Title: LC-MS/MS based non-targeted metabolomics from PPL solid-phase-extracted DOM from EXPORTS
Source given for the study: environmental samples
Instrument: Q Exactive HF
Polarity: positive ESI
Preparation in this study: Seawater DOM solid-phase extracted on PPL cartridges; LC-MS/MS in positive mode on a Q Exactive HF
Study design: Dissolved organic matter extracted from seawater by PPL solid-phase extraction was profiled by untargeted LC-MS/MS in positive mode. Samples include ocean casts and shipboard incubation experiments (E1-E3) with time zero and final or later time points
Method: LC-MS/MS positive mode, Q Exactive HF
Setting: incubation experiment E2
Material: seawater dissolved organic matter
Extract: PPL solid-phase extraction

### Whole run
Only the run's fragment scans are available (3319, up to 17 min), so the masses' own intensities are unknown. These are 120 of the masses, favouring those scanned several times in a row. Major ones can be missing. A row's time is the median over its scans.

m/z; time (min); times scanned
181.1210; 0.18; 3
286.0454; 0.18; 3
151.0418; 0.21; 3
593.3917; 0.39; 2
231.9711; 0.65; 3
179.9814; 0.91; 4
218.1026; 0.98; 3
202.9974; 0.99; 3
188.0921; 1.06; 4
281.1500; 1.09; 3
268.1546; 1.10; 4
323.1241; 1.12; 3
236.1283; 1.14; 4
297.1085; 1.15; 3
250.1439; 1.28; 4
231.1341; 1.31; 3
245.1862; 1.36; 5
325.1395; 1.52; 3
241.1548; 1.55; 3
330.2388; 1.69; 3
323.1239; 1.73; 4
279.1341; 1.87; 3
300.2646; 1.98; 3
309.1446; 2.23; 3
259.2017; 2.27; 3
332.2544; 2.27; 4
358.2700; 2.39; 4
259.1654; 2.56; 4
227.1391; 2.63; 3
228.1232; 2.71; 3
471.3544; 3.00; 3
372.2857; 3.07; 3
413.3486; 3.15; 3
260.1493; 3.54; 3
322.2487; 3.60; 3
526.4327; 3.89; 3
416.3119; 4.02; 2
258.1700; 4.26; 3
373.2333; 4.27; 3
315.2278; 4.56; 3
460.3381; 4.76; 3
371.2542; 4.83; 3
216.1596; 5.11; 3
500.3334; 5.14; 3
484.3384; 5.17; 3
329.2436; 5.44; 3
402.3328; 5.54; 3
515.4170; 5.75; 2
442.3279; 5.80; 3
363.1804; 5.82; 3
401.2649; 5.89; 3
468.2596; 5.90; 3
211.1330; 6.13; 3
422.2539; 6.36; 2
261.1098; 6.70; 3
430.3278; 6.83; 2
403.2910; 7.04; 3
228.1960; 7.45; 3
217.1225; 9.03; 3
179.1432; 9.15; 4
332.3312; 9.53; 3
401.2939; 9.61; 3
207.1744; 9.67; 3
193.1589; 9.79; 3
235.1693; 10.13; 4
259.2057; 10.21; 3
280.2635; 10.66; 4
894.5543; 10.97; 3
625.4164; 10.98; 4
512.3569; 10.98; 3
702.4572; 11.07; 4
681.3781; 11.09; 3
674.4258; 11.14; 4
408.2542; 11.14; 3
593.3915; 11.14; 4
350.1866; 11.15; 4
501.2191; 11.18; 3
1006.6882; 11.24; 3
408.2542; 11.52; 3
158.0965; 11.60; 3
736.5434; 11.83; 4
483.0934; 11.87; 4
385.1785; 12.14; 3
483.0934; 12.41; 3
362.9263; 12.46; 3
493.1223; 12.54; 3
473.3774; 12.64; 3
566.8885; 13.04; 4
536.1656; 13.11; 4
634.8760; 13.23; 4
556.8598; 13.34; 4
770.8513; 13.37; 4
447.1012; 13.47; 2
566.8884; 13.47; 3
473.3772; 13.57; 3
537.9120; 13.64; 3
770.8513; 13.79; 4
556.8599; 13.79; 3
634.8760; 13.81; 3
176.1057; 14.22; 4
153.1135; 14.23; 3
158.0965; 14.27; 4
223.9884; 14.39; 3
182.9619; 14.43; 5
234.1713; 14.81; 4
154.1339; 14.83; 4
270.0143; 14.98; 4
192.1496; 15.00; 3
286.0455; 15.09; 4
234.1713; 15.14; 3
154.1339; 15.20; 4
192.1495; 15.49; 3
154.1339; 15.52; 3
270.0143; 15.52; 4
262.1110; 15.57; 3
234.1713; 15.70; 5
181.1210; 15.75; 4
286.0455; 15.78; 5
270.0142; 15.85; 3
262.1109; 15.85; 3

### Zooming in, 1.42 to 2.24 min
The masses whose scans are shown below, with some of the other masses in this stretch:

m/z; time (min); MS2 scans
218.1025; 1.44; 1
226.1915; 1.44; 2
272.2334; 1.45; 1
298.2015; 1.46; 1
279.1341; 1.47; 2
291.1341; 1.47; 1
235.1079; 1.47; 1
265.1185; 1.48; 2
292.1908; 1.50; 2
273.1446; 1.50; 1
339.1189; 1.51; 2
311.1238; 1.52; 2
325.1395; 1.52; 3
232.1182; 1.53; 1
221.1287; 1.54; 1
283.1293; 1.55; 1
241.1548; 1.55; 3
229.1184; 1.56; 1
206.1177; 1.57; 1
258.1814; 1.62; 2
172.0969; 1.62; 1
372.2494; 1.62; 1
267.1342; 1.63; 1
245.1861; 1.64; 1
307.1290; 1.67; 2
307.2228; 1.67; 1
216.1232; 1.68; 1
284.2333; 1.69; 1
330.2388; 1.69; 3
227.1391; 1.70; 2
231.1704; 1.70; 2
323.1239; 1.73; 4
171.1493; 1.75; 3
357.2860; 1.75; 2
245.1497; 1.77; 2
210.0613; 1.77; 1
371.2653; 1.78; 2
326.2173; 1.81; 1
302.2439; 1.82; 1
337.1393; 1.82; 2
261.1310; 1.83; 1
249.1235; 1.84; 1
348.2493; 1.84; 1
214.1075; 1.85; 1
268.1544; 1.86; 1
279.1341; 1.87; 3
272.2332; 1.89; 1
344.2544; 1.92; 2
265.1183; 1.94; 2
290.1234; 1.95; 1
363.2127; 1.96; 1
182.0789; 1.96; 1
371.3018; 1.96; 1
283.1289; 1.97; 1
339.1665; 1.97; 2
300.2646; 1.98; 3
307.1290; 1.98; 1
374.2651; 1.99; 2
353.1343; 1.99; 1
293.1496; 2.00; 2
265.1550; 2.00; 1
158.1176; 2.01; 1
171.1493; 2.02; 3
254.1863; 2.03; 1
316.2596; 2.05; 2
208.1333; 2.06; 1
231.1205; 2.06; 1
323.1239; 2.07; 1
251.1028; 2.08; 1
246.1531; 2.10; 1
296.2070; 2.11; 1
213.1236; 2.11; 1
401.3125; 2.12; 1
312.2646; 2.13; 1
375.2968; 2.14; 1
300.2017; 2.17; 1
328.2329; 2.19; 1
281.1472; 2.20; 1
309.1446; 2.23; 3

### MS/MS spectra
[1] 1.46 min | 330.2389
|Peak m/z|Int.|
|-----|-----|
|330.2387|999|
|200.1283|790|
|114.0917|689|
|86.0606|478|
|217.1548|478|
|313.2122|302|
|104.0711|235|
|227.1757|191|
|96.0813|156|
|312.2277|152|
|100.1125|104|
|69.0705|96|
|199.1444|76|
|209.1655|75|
C16H32N3O4+; most likely C16H31N3O4 as [M+H]+. No structure assigned. Class: Carboxylic acids and derivatives.
Fragment ions: 69.0705: C5H9+; 86.0606: C4H8NO+; 96.0813: C6H10N+; 100.1125: C6H14N+; 104.0711: C4H10NO2+; 114.0917: C6H12NO+; 199.1444: C10H19N2O2+; 200.1283: C10H18NO3+; 209.1655: C12H21N2O+; 217.1548: C10H21N2O3+; 227.1757: C12H23N2O2+; 313.2122: C16H29N2O4+ (loss of NH3); 330.2387: C16H32N3O4+ precursor
Chance of each structure for C16H31N3O4 [M+H]+: NCCCCCC(=O)NCCCCCC(=O)NCCCC(=O)O (in silico) (21%); not listed (79%)

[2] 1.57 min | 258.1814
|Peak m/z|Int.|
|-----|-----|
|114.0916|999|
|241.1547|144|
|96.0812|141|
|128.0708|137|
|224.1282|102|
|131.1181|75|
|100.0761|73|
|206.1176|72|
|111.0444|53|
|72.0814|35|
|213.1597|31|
Ion formula C12H24N3O3+; adduct and structure open. Class: Fatty Acyls.
Fragment ions: 96.0812: C6H10N+; 100.0761: C5H10NO+; 111.0444: C6H7O2+; 114.0916: C6H12NO+; 128.0708: C6H10NO2+; 131.1181: C6H15N2O+; 241.1547: C12H21N2O3+ (loss of NH3)

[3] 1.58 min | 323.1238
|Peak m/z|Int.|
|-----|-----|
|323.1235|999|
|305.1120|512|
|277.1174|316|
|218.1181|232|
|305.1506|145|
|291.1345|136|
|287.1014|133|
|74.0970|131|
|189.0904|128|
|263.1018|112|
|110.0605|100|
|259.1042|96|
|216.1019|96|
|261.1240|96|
Ion formula C15H19N2O6+; adduct and structure open.

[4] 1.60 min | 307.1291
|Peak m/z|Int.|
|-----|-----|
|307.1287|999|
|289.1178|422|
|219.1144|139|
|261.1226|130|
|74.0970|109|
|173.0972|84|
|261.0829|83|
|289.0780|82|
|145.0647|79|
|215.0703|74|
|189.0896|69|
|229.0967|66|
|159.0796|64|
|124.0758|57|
Ion formula C15H19N2O5+; adduct and structure open.

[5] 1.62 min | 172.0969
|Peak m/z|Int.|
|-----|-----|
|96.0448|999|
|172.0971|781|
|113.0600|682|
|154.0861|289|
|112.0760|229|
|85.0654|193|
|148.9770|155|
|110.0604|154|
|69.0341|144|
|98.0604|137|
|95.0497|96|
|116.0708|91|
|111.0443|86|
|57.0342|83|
Ion formula C8H14NO3+; adduct and structure open.
Fragment ions: 57.0342: C3H5O+; 69.0341: C4H5O+; 85.0654: C5H9O+ (loss of C3H5NO2); 95.0497: C6H7O+ (loss of C2H7NO2); 96.0448: C5H6NO+ (loss of C3H8O2); 98.0604: C5H8NO+ (loss of C3H6O2); 110.0604: C6H8NO+ (loss of C2H6O2); 111.0443: C6H7O2+ (loss of C2H7NO); 112.0760: C6H10NO+ (loss of C2H4O2); 113.0600: C6H9O2+ (loss of C2H5NO); 116.0708: C5H10NO2+ (loss of C3H4O); 154.0861: C8H12NO2+ (loss of H2O); 172.0971: C8H14NO3+ precursor

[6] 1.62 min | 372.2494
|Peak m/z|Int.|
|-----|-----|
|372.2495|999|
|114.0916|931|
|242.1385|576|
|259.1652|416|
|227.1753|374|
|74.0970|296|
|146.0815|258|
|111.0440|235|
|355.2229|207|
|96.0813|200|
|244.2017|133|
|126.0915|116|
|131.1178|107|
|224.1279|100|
C18H34N3O5+; most likely C18H33N3O5 as [M+H]+. No structure assigned.
Fragment ions: 74.0970: C4H12N+; 96.0813: C6H10N+; 111.0440: C6H7O2+; 114.0916: C6H12NO+; 126.0915: C7H12NO+; 131.1178: C6H15N2O+; 146.0815: C6H12NO3+; 224.1279: C12H18NO3+; 227.1753: C12H23N2O2+; 242.1385: C12H20NO4+; 259.1652: C12H23N2O4+; 355.2229: C18H31N2O5+ (loss of NH3); 372.2495: C18H34N3O5+ precursor

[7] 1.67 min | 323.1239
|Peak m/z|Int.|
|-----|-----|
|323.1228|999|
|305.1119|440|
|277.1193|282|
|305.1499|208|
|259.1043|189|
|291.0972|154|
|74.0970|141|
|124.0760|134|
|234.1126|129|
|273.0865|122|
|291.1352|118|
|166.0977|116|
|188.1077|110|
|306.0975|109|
Neutral losses: NH3 to 306.0975, CH2O2 to 277.1193. Small ions: 166.0977 C8H12N3O+, 124.0760 C7H10NO+, 74.0970 C4H12N+. No formula scored well. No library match.

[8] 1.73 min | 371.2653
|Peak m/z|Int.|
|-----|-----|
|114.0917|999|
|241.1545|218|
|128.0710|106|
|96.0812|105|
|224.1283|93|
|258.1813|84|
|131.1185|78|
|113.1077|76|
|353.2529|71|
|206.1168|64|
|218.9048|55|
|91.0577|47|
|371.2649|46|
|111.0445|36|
C18H35N4O4+; most likely C18H34N4O4 as [M+H]+. No structure assigned.
Fragment ions: 96.0812: C6H10N+; 113.1077: C6H13N2+; 114.0917: C6H12NO+; 128.0710: C6H10NO2+; 131.1185: C6H15N2O+; 224.1283: C12H18NO3+; 241.1545: C12H21N2O3+; 258.1813: C12H24N3O3+; 371.2649: C18H35N4O4+ precursor

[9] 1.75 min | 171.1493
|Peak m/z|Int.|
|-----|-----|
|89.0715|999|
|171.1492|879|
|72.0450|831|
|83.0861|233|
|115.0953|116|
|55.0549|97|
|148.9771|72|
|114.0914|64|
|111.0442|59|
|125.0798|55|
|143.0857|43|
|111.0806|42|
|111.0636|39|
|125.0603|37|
C9H19N2O+; most likely C9H18N2O as [M+H]+. No structure assigned.
Fragment ions: 55.0549: C4H7+; 72.0450: C3H6NO+ (loss of C6H13N); 83.0861: C6H11+ (loss of C3H8N2O); 89.0715: C3H9N2O+ (loss of C6H10); 111.0806: C7H11O+ (loss of C2H8N2); 114.0914: C6H12NO+ (loss of C3H7N); 171.1492: C9H19N2O+ precursor
Chance of each structure for C9H18N2O [M+H]+: 3-Cyclohexyl-1,1-dimethylurea, CN(C)C(=O)NC1CCCCC1 (24%); not listed (76%)

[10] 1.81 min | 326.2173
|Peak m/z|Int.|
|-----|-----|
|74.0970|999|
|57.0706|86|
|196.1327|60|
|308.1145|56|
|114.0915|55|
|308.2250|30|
Small ions: 114.0915 C6H12NO+, 74.0970 C4H12N+. Candidate ion formulas, none certain: C14H32NO7+, score 0.54. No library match.

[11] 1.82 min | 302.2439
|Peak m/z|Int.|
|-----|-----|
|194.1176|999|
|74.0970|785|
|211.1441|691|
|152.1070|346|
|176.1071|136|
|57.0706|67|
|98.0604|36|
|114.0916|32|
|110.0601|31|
Tentative composition C15H32N3O3+. Another ion of the same compound would help confirm this. Some main peaks are unassigned, so the spectrum may be mixed.

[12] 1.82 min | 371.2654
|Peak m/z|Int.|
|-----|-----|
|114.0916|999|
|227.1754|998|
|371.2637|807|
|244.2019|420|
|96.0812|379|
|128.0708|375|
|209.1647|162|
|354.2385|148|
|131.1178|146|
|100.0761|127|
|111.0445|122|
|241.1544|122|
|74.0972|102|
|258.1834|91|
Small ions: 131.1178 C6H15N2O+, 128.0708 C6H10NO2+, 114.0916 C6H12NO+, 111.0445 C6H7O2+, 100.0761 C5H10NO+, 96.0812 C6H10N+. No formula scored well. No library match.

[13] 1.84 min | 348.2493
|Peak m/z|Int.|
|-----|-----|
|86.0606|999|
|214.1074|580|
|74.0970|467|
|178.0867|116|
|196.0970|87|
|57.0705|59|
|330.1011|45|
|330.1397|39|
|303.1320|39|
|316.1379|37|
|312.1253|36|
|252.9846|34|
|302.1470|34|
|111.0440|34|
Tentative composition C16H34N3O5+. Another ion of the same compound would help confirm this.
Fragment ions: 57.0705: C4H9+; 74.0970: C4H12N+; 86.0606: C4H8NO+; 178.0867: C10H12NO2+

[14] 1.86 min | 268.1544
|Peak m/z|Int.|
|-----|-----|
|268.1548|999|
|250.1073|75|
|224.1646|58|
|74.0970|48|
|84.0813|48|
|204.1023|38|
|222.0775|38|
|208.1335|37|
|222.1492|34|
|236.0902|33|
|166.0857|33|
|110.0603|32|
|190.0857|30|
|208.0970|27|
Ion formula C14H22NO4+; adduct and structure open.
Fragment ions: 74.0970: C4H12N+; 84.0813: C5H10N+; 110.0603: C6H8NO+; 204.1023: C12H14NO2+; 208.0970: C11H14NO3+ (loss of C3H8O); 208.1335: C12H18NO2+ (loss of C2H4O2); 222.1492: C13H20NO2+ (loss of CH2O2); 224.1646: C13H22NO2+ (loss of CO2); 268.1548: C14H22NO4+ precursor

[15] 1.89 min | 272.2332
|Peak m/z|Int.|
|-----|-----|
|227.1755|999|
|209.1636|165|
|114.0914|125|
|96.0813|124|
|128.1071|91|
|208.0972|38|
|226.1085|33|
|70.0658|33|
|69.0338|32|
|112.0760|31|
Tentative composition C14H30N3O2+. The call may need more than this one scan.
Fragment ions: 96.0813: C6H10N+; 114.0914: C6H12NO+; 128.1071: C7H14NO+; 227.1755: C12H23N2O2+ (loss of C2H7N)

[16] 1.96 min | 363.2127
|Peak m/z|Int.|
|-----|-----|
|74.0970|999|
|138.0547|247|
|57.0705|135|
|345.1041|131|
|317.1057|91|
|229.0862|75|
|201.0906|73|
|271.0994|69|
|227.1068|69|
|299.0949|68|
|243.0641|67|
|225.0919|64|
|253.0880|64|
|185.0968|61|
Small ions: 74.0970 C4H12N+, 57.0705 C4H9+. Candidate ion formulas, none certain: C16H31N2O7+, score 0.09. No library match.

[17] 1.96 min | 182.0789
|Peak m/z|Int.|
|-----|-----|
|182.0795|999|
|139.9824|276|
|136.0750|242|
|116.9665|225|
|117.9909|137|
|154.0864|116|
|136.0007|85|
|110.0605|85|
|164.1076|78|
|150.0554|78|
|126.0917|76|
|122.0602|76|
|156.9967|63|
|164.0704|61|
Ion formula C7H13NNaO3+; adduct and structure open. Another ion of the same compound would help confirm this.

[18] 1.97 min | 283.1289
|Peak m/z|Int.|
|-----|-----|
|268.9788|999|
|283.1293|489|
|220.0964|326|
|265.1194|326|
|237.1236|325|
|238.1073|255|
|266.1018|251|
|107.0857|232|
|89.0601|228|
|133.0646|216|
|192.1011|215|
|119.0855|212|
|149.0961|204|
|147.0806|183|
Tentative composition C13H19N2O5+.
Fragment ions: 89.0601: C4H9O2+; 107.0857: C8H11+; 119.0855: C9H11+; 133.0646: C9H9O+; 147.0806: C10H11O+; 149.0961: C10H13O+; 237.1236: C12H17N2O3+ (loss of CH2O2); 238.1073: C12H16NO4+ (loss of CH3NO); 265.1194: C13H17N2O4+ (loss of H2O); 283.1293: C13H19N2O5+ precursor

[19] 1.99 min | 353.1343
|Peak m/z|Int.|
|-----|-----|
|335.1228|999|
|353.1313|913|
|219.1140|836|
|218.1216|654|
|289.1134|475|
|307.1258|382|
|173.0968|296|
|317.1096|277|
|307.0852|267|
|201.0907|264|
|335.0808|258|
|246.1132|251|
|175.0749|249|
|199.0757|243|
Tentative composition C16H21N2O7+. This scan alone may not settle the call.
Fragment ions: 173.0968: C12H13O+; 175.0749: C11H11O2+; 199.0757: C13H11O2+; 201.0907: C13H13O2+; 219.1140: C12H15N2O2+; 246.1132: C14H16NO3+; 353.1313: C16H21N2O7+ precursor

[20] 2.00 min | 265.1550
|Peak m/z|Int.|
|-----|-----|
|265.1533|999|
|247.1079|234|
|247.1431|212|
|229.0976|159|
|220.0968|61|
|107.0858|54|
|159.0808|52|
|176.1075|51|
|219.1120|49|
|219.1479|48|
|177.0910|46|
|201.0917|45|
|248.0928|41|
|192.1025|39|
Neutral losses: C2H7N to 220.0968. Small ions: 107.0858 C8H11+. No formula scored well. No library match.

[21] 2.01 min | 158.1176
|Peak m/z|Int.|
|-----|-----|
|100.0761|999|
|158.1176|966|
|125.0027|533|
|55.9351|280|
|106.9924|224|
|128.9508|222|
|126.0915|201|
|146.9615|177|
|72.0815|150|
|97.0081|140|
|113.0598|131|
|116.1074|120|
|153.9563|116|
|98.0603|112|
C8H16NO2+; most likely C8H15NO2 as [M+H]+. No structure assigned.

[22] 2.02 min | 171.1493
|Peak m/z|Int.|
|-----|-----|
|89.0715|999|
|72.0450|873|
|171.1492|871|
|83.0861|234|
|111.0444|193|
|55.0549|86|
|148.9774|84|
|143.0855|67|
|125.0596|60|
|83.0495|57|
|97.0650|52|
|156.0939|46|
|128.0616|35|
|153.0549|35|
[M+H]+ of C9H18N2O; best candidate, uncertain: 3-Cyclohexyl-1,1-dimethylurea, CN(C)C(=O)NC1CCCCC1.
Fragment ions: 55.0549: C4H7+; 72.0450: C3H6NO+ (loss of C6H13N); 83.0495: C5H7O+ (loss of C4H12N2); 83.0861: C6H11+ (loss of C3H8N2O); 89.0715: C3H9N2O+ (loss of C6H10); 97.0650: C6H9O+ (loss of C3H10N2); 171.1492: C9H19N2O+ precursor
Chance of each structure for C9H18N2O [M+H]+: 3-Cyclohexyl-1,1-dimethylurea, CN(C)C(=O)NC1CCCCC1 (64%); not listed (36%)

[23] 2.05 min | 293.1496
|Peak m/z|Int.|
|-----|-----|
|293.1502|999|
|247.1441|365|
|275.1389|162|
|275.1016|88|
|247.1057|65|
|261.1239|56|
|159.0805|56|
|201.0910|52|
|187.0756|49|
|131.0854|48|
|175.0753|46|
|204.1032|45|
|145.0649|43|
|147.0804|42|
C15H21N2O4+; most likely C15H20N2O4 as [M+H]+. No structure assigned. This scan alone may not settle the call.
Fragment ions: 131.0854: C10H11+; 145.0649: C10H9O+; 147.0804: C10H11O+; 159.0805: C11H11O+; 175.0753: C11H11O2+; 187.0756: C12H11O2+; 201.0910: C13H13O2+ (loss of C2H8N2O2); 204.1032: C12H14NO2+ (loss of C3H7NO2); 247.1441: C14H19N2O2+ (loss of CH2O2); 261.1239: C14H17N2O3+ (loss of CH4O); 275.1389: C15H19N2O3+ (loss of H2O); 293.1502: C15H21N2O4+ precursor
Chance of each structure for C15H20N2O4 [M+H]+: Epiderstatin, CC1CC(C)C(O)=NC1=CC(=O)CC1CC(=O)N=C(O)C1 (38%); CN1C(=O)C(=CC2=C(O)C(C)(C)N(C)C2=O)C(=O)C1(C)C (4%); O=C(O)C(Cc1ccc(O)cc1)NC(=O)C1CCCCN1 (3%); not listed (55%)

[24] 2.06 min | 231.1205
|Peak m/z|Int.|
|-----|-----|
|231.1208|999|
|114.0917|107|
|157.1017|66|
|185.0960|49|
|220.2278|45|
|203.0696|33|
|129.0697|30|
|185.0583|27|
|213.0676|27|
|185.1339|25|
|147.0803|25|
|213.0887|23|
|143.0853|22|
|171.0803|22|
Ion formula C9H20NaO5+; adduct and structure open. Another ion of the same compound would help confirm this.

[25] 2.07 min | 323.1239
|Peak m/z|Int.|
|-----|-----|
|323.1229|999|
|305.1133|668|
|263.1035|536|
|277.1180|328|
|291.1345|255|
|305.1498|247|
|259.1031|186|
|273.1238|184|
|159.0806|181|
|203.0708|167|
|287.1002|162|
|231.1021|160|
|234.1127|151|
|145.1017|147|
Ion formula C15H19N2O6+; adduct and structure open. This scan alone may not settle the call.
Fragment ions: 145.1017: C11H13+; 159.0806: C11H11O+; 203.0708: C12H11O3+; 231.1021: C14H15O3+ (loss of CH4N2O3); 234.1127: C13H16NO3+ (loss of C2H3NO3); 263.1035: C13H15N2O4+ (loss of C2H4O2); 305.1133: C15H17N2O5+ (loss of H2O); 323.1229: C15H19N2O6+ precursor

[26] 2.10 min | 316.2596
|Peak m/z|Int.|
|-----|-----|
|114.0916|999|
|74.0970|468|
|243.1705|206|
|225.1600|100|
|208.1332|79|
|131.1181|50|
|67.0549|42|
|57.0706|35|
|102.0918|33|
Candidate ion formulas, none certain: C16H34N3O3+, score 0.83. The first would be C16H33N3O3 as [M+H]+. If C16H34N3O3+: fragments: 243.1705 C12H23N2O3+, 131.1181 C6H15N2O+, 114.0916 C6H12NO+, 74.0970 C4H12N+, 67.0549 C5H7+. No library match.

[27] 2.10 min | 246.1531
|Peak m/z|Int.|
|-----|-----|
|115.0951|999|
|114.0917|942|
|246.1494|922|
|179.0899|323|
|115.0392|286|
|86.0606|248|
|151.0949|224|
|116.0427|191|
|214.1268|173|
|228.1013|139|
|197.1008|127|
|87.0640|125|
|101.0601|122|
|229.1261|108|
Tentative composition C11H21N2O4+. The selected precursor is its M+1 isotope peak.

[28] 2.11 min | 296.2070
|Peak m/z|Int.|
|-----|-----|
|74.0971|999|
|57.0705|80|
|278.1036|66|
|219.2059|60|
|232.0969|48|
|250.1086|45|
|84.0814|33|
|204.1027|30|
Small ions: 74.0971 C4H12N+, 57.0705 C4H9+. Candidate ion formulas, none certain: C13H30NO6+, score 0.34. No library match.

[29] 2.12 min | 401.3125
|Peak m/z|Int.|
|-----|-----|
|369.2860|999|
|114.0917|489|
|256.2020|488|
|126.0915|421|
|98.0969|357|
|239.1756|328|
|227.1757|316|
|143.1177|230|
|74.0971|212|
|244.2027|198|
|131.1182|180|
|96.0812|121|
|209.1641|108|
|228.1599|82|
C20H41N4O4+; most likely C20H40N4O4 as [M+H]+. No structure assigned.
Fragment ions: 74.0971: C4H12N+; 96.0812: C6H10N+; 98.0969: C6H12N+; 114.0917: C6H12NO+; 126.0915: C7H12NO+; 131.1182: C6H15N2O+; 143.1177: C7H15N2O+; 227.1757: C12H23N2O2+; 228.1599: C12H22NO3+; 239.1756: C13H23N2O2+; 244.2027: C12H26N3O2+; 256.2020: C13H26N3O2+

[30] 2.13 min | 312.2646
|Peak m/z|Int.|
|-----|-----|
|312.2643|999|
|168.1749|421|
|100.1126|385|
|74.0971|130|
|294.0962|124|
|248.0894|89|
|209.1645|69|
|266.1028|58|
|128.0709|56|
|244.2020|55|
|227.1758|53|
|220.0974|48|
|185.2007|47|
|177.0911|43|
Tentative composition C17H34N3O2+.
Fragment ions: 74.0971: C4H12N+; 100.1126: C6H14N+; 128.0709: C6H10NO2+; 168.1749: C11H22N+; 209.1645: C12H21N2O+; 227.1758: C12H23N2O2+ (loss of C5H11N); 244.2020: C12H26N3O2+ (loss of C5H8); 312.2643: C17H34N3O2+ precursor

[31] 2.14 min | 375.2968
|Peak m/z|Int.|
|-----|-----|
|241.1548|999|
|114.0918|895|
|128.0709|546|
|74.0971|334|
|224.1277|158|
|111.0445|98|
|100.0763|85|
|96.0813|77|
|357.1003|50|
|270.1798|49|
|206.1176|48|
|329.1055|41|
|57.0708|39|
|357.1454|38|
Tentative composition C18H39N4O4+. Another ion of the same compound would help confirm this.
Fragment ions: 74.0971: C4H12N+; 96.0813: C6H10N+; 100.0763: C5H10NO+; 111.0445: C6H7O2+; 114.0918: C6H12NO+; 128.0709: C6H10NO2+; 206.1176: C12H16NO2+

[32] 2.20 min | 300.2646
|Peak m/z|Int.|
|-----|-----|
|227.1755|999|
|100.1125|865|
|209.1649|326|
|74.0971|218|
Candidate ion formulas, none certain: C16H34N3O2+, score 0.79. The first would be C16H33N3O2 as [M+H]+. If C16H34N3O2+: assigned ions: 227.1755 C12H23N2O2+, 100.1125 C6H14N+, 74.0971 C4H12N+. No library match.

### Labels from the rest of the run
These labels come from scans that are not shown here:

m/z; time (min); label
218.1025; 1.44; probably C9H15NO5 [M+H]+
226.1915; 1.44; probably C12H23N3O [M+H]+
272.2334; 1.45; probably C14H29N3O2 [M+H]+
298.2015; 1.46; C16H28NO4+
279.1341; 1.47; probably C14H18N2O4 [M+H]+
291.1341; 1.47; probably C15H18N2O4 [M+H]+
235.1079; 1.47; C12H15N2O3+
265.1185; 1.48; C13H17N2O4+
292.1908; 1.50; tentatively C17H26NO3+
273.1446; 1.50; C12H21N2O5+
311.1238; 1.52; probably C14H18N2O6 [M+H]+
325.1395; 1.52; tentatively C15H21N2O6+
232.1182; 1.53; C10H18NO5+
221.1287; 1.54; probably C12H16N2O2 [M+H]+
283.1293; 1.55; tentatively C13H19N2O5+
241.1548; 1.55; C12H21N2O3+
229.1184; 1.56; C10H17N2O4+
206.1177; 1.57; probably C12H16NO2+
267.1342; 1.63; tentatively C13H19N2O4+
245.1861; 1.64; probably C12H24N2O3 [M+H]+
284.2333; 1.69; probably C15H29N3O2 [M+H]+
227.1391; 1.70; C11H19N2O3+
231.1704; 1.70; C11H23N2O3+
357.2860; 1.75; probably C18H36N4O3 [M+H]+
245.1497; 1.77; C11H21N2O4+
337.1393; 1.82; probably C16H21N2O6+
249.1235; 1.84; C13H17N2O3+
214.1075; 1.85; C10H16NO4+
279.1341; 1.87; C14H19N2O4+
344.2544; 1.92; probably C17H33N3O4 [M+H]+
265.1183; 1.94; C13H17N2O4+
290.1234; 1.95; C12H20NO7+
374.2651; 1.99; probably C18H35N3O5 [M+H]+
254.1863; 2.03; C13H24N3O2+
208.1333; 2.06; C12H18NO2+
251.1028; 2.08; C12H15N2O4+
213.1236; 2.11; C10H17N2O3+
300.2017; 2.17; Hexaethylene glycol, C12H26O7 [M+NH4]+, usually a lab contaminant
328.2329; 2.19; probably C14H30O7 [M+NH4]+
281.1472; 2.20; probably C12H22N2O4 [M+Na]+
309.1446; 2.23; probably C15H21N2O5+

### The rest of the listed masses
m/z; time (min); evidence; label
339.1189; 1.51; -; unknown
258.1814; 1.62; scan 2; C12H24N3O3+
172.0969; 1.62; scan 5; C8H14NO3+
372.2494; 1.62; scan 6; probably C18H33N3O5 [M+H]+
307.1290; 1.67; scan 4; probably C15H19N2O5+
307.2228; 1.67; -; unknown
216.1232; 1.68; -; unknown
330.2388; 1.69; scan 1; probably C16H31N3O4 [M+H]+
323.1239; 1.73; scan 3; probably C15H19N2O6+
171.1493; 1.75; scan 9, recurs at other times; probably C9H18N2O [M+H]+ (perhaps background, or a peak's tail)
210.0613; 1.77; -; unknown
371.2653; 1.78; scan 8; probably C18H34N4O4 [M+H]+
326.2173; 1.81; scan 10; unknown
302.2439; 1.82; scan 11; tentatively C15H32N3O3+ (the spectrum may be mixed)
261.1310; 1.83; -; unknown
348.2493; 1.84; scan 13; tentatively C16H34N3O5+
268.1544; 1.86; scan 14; C14H22NO4+
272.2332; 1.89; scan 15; tentatively C14H30N3O2+
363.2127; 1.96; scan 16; unknown
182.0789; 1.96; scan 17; probably C7H13NNaO3+
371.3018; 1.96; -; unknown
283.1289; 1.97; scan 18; tentatively C13H19N2O5+
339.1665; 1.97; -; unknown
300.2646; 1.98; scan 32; unknown
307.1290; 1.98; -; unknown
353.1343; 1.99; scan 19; tentatively C16H21N2O7+
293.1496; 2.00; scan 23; probably C15H20N2O4 [M+H]+
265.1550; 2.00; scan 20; unknown
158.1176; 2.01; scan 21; probably C8H15NO2 [M+H]+
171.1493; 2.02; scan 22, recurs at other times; tentatively 3-Cyclohexyl-1,1-dimethylurea, C9H18N2O [M+H]+ (perhaps background, or a peak's tail)
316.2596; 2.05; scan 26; unknown
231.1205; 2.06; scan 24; probably C9H20NaO5+
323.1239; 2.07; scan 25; probably C15H19N2O6+
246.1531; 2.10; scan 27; perhaps an isotope peak of C11H21N2O4+
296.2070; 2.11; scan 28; unknown
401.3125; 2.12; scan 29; probably C20H40N4O4 [M+H]+
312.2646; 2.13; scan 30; tentatively C17H34N3O2+
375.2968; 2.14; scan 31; tentatively C18H39N4O4+